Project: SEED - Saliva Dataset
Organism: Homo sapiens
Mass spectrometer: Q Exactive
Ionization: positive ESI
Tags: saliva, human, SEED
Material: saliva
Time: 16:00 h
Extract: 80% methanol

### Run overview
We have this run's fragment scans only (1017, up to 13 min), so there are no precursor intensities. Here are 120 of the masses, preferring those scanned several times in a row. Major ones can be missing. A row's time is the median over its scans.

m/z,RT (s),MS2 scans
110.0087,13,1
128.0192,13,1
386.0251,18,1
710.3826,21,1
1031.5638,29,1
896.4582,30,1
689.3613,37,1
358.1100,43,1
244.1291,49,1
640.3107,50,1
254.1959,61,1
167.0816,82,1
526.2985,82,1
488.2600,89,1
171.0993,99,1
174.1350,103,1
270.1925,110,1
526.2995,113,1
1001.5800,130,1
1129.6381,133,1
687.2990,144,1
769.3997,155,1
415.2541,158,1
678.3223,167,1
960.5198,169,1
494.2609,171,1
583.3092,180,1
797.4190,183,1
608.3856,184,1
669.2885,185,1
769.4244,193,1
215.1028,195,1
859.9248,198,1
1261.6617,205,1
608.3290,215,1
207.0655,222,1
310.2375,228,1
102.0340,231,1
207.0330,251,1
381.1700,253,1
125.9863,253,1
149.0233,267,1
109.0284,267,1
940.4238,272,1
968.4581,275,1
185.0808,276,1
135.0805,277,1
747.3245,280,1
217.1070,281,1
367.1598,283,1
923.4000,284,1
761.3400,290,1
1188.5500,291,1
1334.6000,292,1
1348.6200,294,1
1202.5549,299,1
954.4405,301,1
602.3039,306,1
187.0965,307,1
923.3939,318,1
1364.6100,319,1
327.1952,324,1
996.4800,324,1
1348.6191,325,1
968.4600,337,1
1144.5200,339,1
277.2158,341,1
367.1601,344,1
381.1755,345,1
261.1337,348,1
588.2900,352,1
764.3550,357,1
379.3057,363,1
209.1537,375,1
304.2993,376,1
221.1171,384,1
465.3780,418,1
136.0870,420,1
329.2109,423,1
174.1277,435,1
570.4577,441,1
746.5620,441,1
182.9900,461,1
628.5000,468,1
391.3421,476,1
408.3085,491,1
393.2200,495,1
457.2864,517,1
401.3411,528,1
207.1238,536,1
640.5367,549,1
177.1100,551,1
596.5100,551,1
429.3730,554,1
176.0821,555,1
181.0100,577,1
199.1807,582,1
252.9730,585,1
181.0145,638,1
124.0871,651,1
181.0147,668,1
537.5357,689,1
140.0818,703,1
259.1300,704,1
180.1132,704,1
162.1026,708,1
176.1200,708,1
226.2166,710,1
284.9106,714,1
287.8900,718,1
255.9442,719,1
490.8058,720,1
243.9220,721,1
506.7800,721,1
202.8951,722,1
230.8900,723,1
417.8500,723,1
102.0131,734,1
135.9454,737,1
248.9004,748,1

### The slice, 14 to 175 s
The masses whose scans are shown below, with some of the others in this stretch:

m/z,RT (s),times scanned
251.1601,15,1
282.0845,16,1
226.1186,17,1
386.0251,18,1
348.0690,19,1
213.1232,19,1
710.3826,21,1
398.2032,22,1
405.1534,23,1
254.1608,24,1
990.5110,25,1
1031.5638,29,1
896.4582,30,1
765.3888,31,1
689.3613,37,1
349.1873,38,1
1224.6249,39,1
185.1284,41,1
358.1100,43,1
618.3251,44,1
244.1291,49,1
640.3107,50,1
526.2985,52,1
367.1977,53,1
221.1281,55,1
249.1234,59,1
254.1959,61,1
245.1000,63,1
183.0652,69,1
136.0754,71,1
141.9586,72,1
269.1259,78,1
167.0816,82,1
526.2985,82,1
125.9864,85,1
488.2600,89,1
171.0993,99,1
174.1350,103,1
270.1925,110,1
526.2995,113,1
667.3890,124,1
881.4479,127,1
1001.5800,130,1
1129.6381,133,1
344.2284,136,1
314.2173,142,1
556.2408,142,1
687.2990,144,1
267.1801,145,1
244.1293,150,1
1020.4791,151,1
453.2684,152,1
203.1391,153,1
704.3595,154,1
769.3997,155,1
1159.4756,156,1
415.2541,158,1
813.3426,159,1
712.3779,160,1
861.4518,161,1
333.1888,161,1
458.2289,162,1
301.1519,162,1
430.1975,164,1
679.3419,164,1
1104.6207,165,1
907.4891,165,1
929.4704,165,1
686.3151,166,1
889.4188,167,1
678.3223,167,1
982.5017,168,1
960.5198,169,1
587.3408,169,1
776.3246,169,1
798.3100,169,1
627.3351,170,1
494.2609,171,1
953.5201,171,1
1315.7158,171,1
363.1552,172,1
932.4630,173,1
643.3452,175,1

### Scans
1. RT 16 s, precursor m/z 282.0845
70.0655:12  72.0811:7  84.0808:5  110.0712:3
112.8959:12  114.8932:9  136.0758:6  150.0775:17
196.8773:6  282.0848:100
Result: Tentative composition C10H17KN3O4+. Another ion of the same compound would help confirm this.

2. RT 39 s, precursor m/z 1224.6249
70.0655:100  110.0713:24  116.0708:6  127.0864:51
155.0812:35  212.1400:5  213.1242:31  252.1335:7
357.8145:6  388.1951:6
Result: By mass alone: 116.0708 C5H10NO2+, 110.0713 C5H8N3+, 70.0655 C4H8N+. Commonly read as 110.0713 (histidine immonium), 70.0655 (proline immonium), though other structures fit.

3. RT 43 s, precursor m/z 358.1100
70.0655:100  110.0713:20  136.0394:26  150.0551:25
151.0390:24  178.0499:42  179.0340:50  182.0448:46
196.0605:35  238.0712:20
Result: Tentative composition C13H21NNaO9+. This scan alone may not settle the call.
Ranked candidates for C13H21NO9 [M+Na]+: 0.15 CC(=O)N(C(C)=O)C1C(O)OC(CO)C(O)C1OC(C)C(=O)O; 0.07 CC(=O)NC1C(O)OC(COC(C)=O)C(O)C1OC(C)C(=O)O (in silico); 0.03 CC(=O)NC1C(O)OC(CO)C(OC(C)=O)C1OC(C)C(=O)O (in silico); 0.75 something else
Peak assignments: 70.0655 C4H8N+; 136.0394 C7H6NO2+; 150.0551 C8H8NO2+; 151.0390 C8H7O3+; 178.0499 C9H8NO3+; 179.0340 C9H7O4+; 182.0448 C8H8NO4+; 196.0605 C9H10NO4+; 238.0712 C11H12NO5+

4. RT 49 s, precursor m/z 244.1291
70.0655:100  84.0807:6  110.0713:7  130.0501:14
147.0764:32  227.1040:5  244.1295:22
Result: Composition C10H18N3O4+; not identified further. Likely class: Carboxylic acids and derivatives.
Peak assignments: 70.0655 C4H8N+; 84.0807 C5H10N+; 110.0713 C5H8N3+; 130.0501 C5H8NO3+; 147.0764 C5H11N2O3+; 227.1040 C10H15N2O4+; 244.1295 C10H18N3O4+ (precursor)

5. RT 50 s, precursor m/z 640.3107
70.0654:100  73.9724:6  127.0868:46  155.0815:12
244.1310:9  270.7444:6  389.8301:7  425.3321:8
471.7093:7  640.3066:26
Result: By mass alone: 127.0868 C6H11N2O+, 70.0654 C4H8N+. Commonly read as 70.0654 (proline immonium), though other structures fit.

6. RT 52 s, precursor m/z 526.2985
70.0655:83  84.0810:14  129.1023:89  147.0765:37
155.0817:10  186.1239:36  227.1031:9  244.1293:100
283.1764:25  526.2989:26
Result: Ion C23H40N7O7+, likely [M+H]+ of C23H39N7O7; structure open. Likely class: Polypeptides.
Ranked candidates for C23H39N7O7 [M+H]+: 0.17 NCCCCC(NC(=O)CNC(=O)C1CCCN1)C(=O)N1CCCC1C(=O)NC(CCC(N)=O)C(=O)O (in silico); 0.03 NCCCCC(NC(=O)C1CCCN1C(=O)CN)C(=O)N1CCCC1C(=O)NC(CCC(N)=O)C(=O)O (in silico); 0.80 something else
Peak assignments: 70.0655 C4H8N+; 84.0810 C5H10N+; 129.1023 C6H13N2O+; 147.0765 C5H11N2O3+; 155.0817 C7H11N2O2+; 186.1239 C8H16N3O2+; 244.1293 C10H18N3O4+; 526.2989 C23H40N7O7+ (precursor)

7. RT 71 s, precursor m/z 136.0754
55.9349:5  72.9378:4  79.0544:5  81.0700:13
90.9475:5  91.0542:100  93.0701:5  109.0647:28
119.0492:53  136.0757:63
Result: Composition C8H10NO+; not identified further.
Peak assignments: 79.0544 C6H7+; 81.0700 C6H9+; 91.0542 C7H7+; 93.0701 C7H9+; 109.0647 C7H9O+; 119.0492 C8H7O+; 136.0757 C8H10NO+ (precursor)

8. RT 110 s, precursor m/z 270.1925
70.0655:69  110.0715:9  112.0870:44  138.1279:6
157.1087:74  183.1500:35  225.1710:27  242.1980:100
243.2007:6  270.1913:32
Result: Tentative formulas, best first: C12H24N5O2+ 0.70. If right, neutral C12H23N5O2, [M+H]+. If C12H24N5O2+: fragments: 242.1980 C11H24N5O+, 225.1710 C11H21N4O+, 183.1500 C10H19N2O+, 157.1087 C6H13N4O+, 138.1279 C9H16N+, 112.0870 C5H10N3+, 110.0715 C5H8N3+, 70.0655 C4H8N+. Mass differences fit CO to 242.1980, CH3NO to 225.1710.

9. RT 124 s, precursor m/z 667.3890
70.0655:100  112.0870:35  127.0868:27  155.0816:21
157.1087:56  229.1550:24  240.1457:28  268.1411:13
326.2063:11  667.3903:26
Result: By mass alone: 155.0816 C7H11N2O2+, 127.0868 C6H11N2O+, 70.0655 C4H8N+. Commonly read as 70.0655 (proline immonium), though other structures fit.

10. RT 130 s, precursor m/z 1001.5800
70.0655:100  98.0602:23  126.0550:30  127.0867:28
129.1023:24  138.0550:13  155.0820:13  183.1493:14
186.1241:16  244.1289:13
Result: By mass alone: 129.1023 C6H13N2O+, 127.0867 C6H11N2O+, 126.0550 C6H8NO2+, 98.0602 C5H8NO+, 70.0655 C4H8N+. Commonly read as 70.0655 (proline immonium), though other structures fit.

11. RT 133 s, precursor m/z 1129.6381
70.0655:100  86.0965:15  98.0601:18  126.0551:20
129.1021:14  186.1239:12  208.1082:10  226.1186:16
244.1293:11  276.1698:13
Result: By mass alone: 126.0551 C6H8NO2+, 98.0601 C5H8NO+, 86.0965 C5H12N+, 70.0655 C4H8N+. Commonly read as 86.0965 (leucine or isoleucine immonium), 70.0655 (proline immonium), though other structures fit.

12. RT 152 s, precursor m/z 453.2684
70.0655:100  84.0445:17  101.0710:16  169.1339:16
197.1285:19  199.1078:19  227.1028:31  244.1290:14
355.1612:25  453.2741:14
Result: Ion C20H38N4NaO6+, likely [M+Na]+ of C20H38N4O6; structure open. Another ion of the same compound would help confirm this.
Peak assignments: 70.0655 C4H8N+; 84.0445 C4H6NO+; 101.0710 C4H9N2O+; 169.1339 C9H17N2O+; 197.1285 C10H17N2O2+; 199.1078 C9H15N2O3+; 227.1028 C10H15N2O4+; 244.1290 C10H18N3O4+

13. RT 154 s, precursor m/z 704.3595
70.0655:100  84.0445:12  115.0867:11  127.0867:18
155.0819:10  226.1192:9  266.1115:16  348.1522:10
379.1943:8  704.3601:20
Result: Ion C31H51N7NaO10+, likely [M+Na]+ of C31H51N7O10; structure open. Another ion of the same compound would help confirm this.
Peak assignments: 70.0655 C4H8N+; 84.0445 C4H6NO+; 115.0867 C5H11N2O+; 127.0867 C6H11N2O+; 155.0819 C7H11N2O2+; 704.3601 C31H51N7NaO10+ (precursor)

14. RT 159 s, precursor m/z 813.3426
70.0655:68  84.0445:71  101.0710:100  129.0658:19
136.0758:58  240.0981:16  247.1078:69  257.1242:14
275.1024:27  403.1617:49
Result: By mass alone: 136.0758 C8H10NO+, 129.0658 C5H9N2O2+, 101.0710 C4H9N2O+, 84.0445 C4H6NO+, 70.0655 C4H8N+. Commonly read as 136.0758 (tyrosine immonium), 84.0445 (glutamate or glutamine fragment), 70.0655 (proline immonium), though other structures fit.

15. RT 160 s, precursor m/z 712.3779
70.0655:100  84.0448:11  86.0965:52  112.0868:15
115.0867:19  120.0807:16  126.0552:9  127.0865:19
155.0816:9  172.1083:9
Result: By mass alone: 155.0816 C7H11N2O2+, 126.0552 C6H8NO2+, 120.0807 C8H10N+, 115.0867 C5H11N2O+, 112.0868 C5H10N3+, 86.0965 C5H12N+, 84.0448 C4H6NO+, 70.0655 C4H8N+. Commonly read as 120.0807 (phenylalanine immonium), 86.0965 (leucine or isoleucine immonium), 70.0655 (proline immonium), though other structures fit.

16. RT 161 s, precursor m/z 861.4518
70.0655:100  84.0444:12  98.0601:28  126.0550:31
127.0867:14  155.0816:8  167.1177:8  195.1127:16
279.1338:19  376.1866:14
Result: Ion C44H61N8O10+, likely [M+H]+ of C44H60N8O10; structure open.
Ranked candidates for C44H60N8O10 [M+H]+: 0.22 O=C(O)C(Cc1ccc(O)cc1)NC(=O)C1CCCN1C(=O)C1CCCN1C(=O)C1CCCN1C(=O)C1CCCN1C(=O)C1CCCN1C(=O)C1CCCN1C(=O)C1CCCN1 (in silico); 0.78 something else
Peak assignments: 70.0655 C4H8N+; 84.0444 C4H6NO+; 98.0601 C5H8NO+; 126.0550 C6H8NO2+; 127.0867 C6H11N2O+; 155.0816 C7H11N2O2+; 167.1177 C9H15N2O+; 195.1127 C10H15N2O2+; 279.1338 C14H19N2O4+

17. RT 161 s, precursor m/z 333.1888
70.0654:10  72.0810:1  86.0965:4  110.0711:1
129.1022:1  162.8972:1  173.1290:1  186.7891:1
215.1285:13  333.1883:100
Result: By mass alone: 110.0711 C5H8N3+, 86.0965 C5H12N+, 72.0810 C4H10N+, 70.0654 C4H8N+. Commonly read as 86.0965 (leucine or isoleucine immonium), 70.0654 (proline immonium), though other structures fit.

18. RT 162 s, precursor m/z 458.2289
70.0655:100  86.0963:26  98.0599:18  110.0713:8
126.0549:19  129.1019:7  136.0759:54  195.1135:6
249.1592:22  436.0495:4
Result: Tentatively Tyr-Tyr-Leu, CC(C)CC(NC(=O)C(Cc1ccc(O)cc1)NC(=O)C(N)Cc1ccc(O)cc1)C(=O)O or a related isomer (C24H31N3O6, [M+H]+). Likely class: Polypeptides.
Peak assignments: 70.0655 C4H8N+; 86.0963 C5H12N+; 98.0599 C5H8NO+; 110.0713 C5H8N3+; 126.0549 C6H8NO2+; 129.1019 C6H13N2O+; 136.0759 C8H10NO+; 195.1135 C10H15N2O2+; 249.1592 C14H21N2O2+

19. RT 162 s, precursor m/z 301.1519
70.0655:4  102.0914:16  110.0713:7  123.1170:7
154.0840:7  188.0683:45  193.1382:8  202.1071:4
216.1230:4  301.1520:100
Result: Ion C15H22N2NaO3+, likely [M+Na]+ of C15H22N2O3; structure open. Likely class: Carboxylic acids and derivatives.
Peak assignments: 70.0655 C4H8N+; 102.0914 C5H12NO+; 123.1170 C9H15+; 154.0840 C6H13NNaO2+; 188.0683 C9H11NNaO2+; 301.1520 C15H22N2NaO3+ (precursor)

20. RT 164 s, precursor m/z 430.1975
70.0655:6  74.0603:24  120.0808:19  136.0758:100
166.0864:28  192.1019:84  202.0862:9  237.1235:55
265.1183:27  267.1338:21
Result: Likely Tyr-Thr-Phe, CC(O)C(NC(=O)C(N)Cc1ccc(O)cc1)C(=O)NC(Cc1ccccc1)C(=O)O or a close isomer (C22H27N3O6, [M+H]+).
Peak assignments: 70.0655 C4H8N+; 74.0603 C3H8NO+; 120.0808 C8H10N+; 136.0758 C8H10NO+; 166.0864 C9H12NO2+; 192.1019 C11H14NO2+; 202.0862 C12H12NO2+; 237.1235 C12H17N2O3+; 265.1183 C13H17N2O4+; 267.1338 C13H19N2O4+

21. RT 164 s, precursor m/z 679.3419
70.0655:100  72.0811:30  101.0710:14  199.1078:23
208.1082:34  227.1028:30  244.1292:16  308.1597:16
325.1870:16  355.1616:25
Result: By mass alone: 101.0710 C4H9N2O+, 72.0811 C4H10N+, 70.0655 C4H8N+. Commonly read as 70.0655 (proline immonium), though other structures fit.

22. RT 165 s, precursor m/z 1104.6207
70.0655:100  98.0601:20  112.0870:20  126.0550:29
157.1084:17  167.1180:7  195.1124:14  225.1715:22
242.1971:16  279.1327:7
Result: By mass alone: 157.1084 C6H13N4O+, 112.0870 C5H10N3+, 98.0601 C5H8NO+, 70.0655 C4H8N+. Commonly read as 70.0655 (proline immonium), though other structures fit.

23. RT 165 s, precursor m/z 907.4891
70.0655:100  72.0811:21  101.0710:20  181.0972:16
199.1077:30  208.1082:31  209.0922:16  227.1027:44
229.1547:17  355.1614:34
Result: Tentative composition C41H67N10O13+.
Peak assignments: 70.0655 C4H8N+; 72.0811 C4H10N+; 101.0710 C4H9N2O+; 181.0972 C9H13N2O2+; 199.1077 C9H15N2O3+; 208.1082 C10H14N3O2+; 209.0922 C10H13N2O3+; 227.1027 C10H15N2O4+; 229.1547 C11H21N2O3+

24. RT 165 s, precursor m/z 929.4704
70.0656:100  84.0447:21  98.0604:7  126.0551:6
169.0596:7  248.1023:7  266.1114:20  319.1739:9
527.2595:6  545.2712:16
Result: Ion C41H66N10NaO13+, likely [M+Na]+ of C41H66N10O13; structure open. Another ion of the same compound would help confirm this.
Peak assignments: 70.0656 C4H8N+; 84.0447 C4H6NO+; 98.0604 C5H8NO+; 126.0551 C6H8NO2+; 248.1023 C12H14N3O3+

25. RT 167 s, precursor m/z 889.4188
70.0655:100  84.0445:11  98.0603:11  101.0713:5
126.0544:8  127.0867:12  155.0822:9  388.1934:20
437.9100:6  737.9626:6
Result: Ion C41H58N10NaO11+, likely [M+Na]+ of C41H58N10O11; structure open. Another ion of the same compound would help confirm this.
Peak assignments: 70.0655 C4H8N+; 84.0445 C4H6NO+; 98.0603 C5H8NO+; 101.0713 C4H9N2O+; 126.0544 C6H8NO2+; 127.0867 C6H11N2O+; 155.0822 C7H11N2O2+

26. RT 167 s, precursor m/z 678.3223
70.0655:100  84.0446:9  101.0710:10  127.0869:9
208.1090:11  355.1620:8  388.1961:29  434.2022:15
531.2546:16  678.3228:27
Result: Ion C32H45N7NaO8+, likely [M+Na]+ of C32H45N7O8; structure open.
Peak assignments: 70.0655 C4H8N+; 84.0446 C4H6NO+; 101.0710 C4H9N2O+; 127.0869 C6H11N2O+; 678.3228 C32H45N7NaO8+ (precursor)

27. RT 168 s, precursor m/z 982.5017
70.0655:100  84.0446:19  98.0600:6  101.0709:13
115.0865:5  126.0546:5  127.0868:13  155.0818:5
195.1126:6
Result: By mass alone: 155.0818 C7H11N2O2+, 127.0868 C6H11N2O+, 115.0865 C5H11N2O+, 101.0709 C4H9N2O+, 84.0446 C4H6NO+, 70.0655 C4H8N+. Commonly read as 84.0446 (glutamate or glutamine fragment), 70.0655 (proline immonium), though other structures fit.

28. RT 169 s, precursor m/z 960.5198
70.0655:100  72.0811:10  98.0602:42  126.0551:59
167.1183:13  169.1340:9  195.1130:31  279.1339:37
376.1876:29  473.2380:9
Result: Tentative composition C49H70N9O11+.
Peak assignments: 70.0655 C4H8N+; 72.0811 C4H10N+; 98.0602 C5H8NO+; 126.0551 C6H8NO2+; 167.1183 C9H15N2O+; 169.1340 C9H17N2O+; 195.1130 C10H15N2O2+; 279.1339 C14H19N2O4+

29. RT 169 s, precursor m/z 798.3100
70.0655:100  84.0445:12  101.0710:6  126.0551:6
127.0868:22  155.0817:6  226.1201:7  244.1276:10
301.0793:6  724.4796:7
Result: Ion C38H45N7NaO11+, likely [M+Na]+ of C38H45N7O11; structure open. Likely class: Polypeptides. Another ion of the same compound would help confirm this.
Peak assignments: 70.0655 C4H8N+; 84.0445 C4H6NO+; 101.0710 C4H9N2O+; 126.0551 C6H8NO2+; 127.0868 C6H11N2O+; 155.0817 C7H11N2O2+; 226.1201 C13H17NNaO+

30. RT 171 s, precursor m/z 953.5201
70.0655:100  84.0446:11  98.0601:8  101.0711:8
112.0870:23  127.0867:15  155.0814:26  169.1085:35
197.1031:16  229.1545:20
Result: Tentative composition C45H69N12O11+. Likely class: Polypeptides.
Peak assignments: 70.0655 C4H8N+; 84.0446 C4H6NO+; 98.0601 C5H8NO+; 101.0711 C4H9N2O+; 112.0870 C5H10N3+; 127.0867 C6H11N2O+; 155.0814 C7H11N2O2+; 169.1085 C7H13N4O+; 229.1545 C11H21N2O3+

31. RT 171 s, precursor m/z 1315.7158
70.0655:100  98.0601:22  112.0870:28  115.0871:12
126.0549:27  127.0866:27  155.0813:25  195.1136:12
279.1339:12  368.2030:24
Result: By mass alone: 115.0871 C5H11N2O+, 112.0870 C5H10N3+, 98.0601 C5H8NO+, 70.0655 C4H8N+. Commonly read as 70.0655 (proline immonium), though other structures fit.

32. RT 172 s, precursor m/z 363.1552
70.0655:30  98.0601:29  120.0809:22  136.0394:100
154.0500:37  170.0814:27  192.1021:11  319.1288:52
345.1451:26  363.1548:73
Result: Tentative composition C18H23N2O6+.
Peak assignments: 70.0655 C4H8N+; 98.0601 C5H8NO+; 120.0809 C8H10N+; 136.0394 C7H6NO2+; 154.0500 C7H8NO3+; 170.0814 C8H12NO3+; 192.1021 C11H14NO2+; 319.1288 C16H19N2O5+; 345.1451 C18H21N2O5+; 363.1548 C18H23N2O6+ (precursor)

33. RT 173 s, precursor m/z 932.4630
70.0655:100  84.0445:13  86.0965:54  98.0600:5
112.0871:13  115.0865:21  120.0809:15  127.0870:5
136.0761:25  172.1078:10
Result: By mass alone: 172.1078 C7H14N3O2+, 136.0761 C8H10NO+, 120.0809 C8H10N+, 115.0865 C5H11N2O+, 86.0965 C5H12N+, 84.0445 C4H6NO+, 70.0655 C4H8N+. Commonly read as 136.0761 (tyrosine immonium), 86.0965 (leucine or isoleucine immonium), 70.0655 (proline immonium), though other structures fit.

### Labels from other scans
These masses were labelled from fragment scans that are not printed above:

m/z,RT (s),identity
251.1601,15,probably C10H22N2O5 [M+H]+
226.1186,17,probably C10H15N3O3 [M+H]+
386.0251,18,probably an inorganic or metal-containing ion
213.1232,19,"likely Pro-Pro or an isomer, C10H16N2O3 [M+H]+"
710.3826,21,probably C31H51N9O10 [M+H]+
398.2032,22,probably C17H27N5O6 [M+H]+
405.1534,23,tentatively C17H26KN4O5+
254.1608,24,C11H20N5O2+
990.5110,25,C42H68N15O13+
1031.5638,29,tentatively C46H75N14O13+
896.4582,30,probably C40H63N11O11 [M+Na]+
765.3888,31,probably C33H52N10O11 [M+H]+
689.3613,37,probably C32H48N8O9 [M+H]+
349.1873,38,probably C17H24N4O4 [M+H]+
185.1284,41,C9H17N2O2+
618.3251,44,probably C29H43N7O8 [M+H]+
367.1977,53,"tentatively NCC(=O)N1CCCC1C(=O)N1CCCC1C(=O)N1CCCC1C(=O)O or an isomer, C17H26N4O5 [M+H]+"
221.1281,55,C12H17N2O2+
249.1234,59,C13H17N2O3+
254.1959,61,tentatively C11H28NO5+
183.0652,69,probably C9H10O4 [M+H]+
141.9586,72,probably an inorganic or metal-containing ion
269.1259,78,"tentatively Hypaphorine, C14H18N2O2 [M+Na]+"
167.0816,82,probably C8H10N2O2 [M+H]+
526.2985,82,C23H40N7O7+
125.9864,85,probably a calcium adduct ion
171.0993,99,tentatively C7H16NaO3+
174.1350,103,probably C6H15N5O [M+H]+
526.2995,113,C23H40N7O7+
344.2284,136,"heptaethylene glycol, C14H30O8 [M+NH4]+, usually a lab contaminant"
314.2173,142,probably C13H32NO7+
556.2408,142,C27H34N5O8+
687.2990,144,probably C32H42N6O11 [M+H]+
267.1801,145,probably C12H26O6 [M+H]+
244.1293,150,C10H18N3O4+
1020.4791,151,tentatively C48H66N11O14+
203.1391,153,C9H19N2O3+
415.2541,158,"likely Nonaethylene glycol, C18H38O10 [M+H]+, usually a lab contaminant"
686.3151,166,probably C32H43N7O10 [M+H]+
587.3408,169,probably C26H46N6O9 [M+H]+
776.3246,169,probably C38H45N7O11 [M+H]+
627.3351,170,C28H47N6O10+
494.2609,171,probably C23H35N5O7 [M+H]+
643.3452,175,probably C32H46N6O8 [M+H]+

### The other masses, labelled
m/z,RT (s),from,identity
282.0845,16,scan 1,tentatively C10H17KN3O4+
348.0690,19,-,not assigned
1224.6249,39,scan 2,not assigned
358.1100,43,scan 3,tentatively C13H21NNaO9+
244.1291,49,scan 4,C10H18N3O4+
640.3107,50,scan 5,not assigned
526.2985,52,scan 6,probably C23H39N7O7 [M+H]+
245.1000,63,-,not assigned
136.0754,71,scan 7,C8H10NO+
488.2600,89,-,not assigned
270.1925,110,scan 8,not assigned
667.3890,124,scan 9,not assigned
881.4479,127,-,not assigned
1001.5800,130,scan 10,not assigned
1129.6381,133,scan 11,not assigned
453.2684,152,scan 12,probably C20H38N4O6 [M+Na]+
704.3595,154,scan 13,probably C31H51N7O10 [M+Na]+
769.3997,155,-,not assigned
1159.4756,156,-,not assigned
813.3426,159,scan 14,not assigned
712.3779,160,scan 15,not assigned
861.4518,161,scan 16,probably C44H60N8O10 [M+H]+
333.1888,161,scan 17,not assigned
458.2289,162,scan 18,"tentatively Tyr-Tyr-Leu or an isomer, C24H31N3O6 [M+H]+"
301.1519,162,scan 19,probably C15H22N2O3 [M+Na]+
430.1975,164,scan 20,"likely Tyr-Thr-Phe or an isomer, C22H27N3O6 [M+H]+"
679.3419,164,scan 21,not assigned
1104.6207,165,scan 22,not assigned
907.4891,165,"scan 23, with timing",probably [M+H]+ of the molecule that gives 929.4704 (C41H66N10O13)
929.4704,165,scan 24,probably C41H66N10O13 [M+Na]+
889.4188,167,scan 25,probably C41H58N10O11 [M+Na]+
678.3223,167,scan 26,probably C32H45N7O8 [M+Na]+
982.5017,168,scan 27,not assigned
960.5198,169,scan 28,tentatively C49H70N9O11+
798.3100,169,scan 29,probably C38H45N7O11 [M+Na]+
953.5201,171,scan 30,tentatively C45H69N12O11+
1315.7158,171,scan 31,not assigned
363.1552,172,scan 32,tentatively C18H23N2O6+
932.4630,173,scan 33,not assigned

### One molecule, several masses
- At 165 s, 2 masses probably come from one molecule, C41H66N10O13: 929.4704 [M+Na]+ and 907.4891 [M+H]+.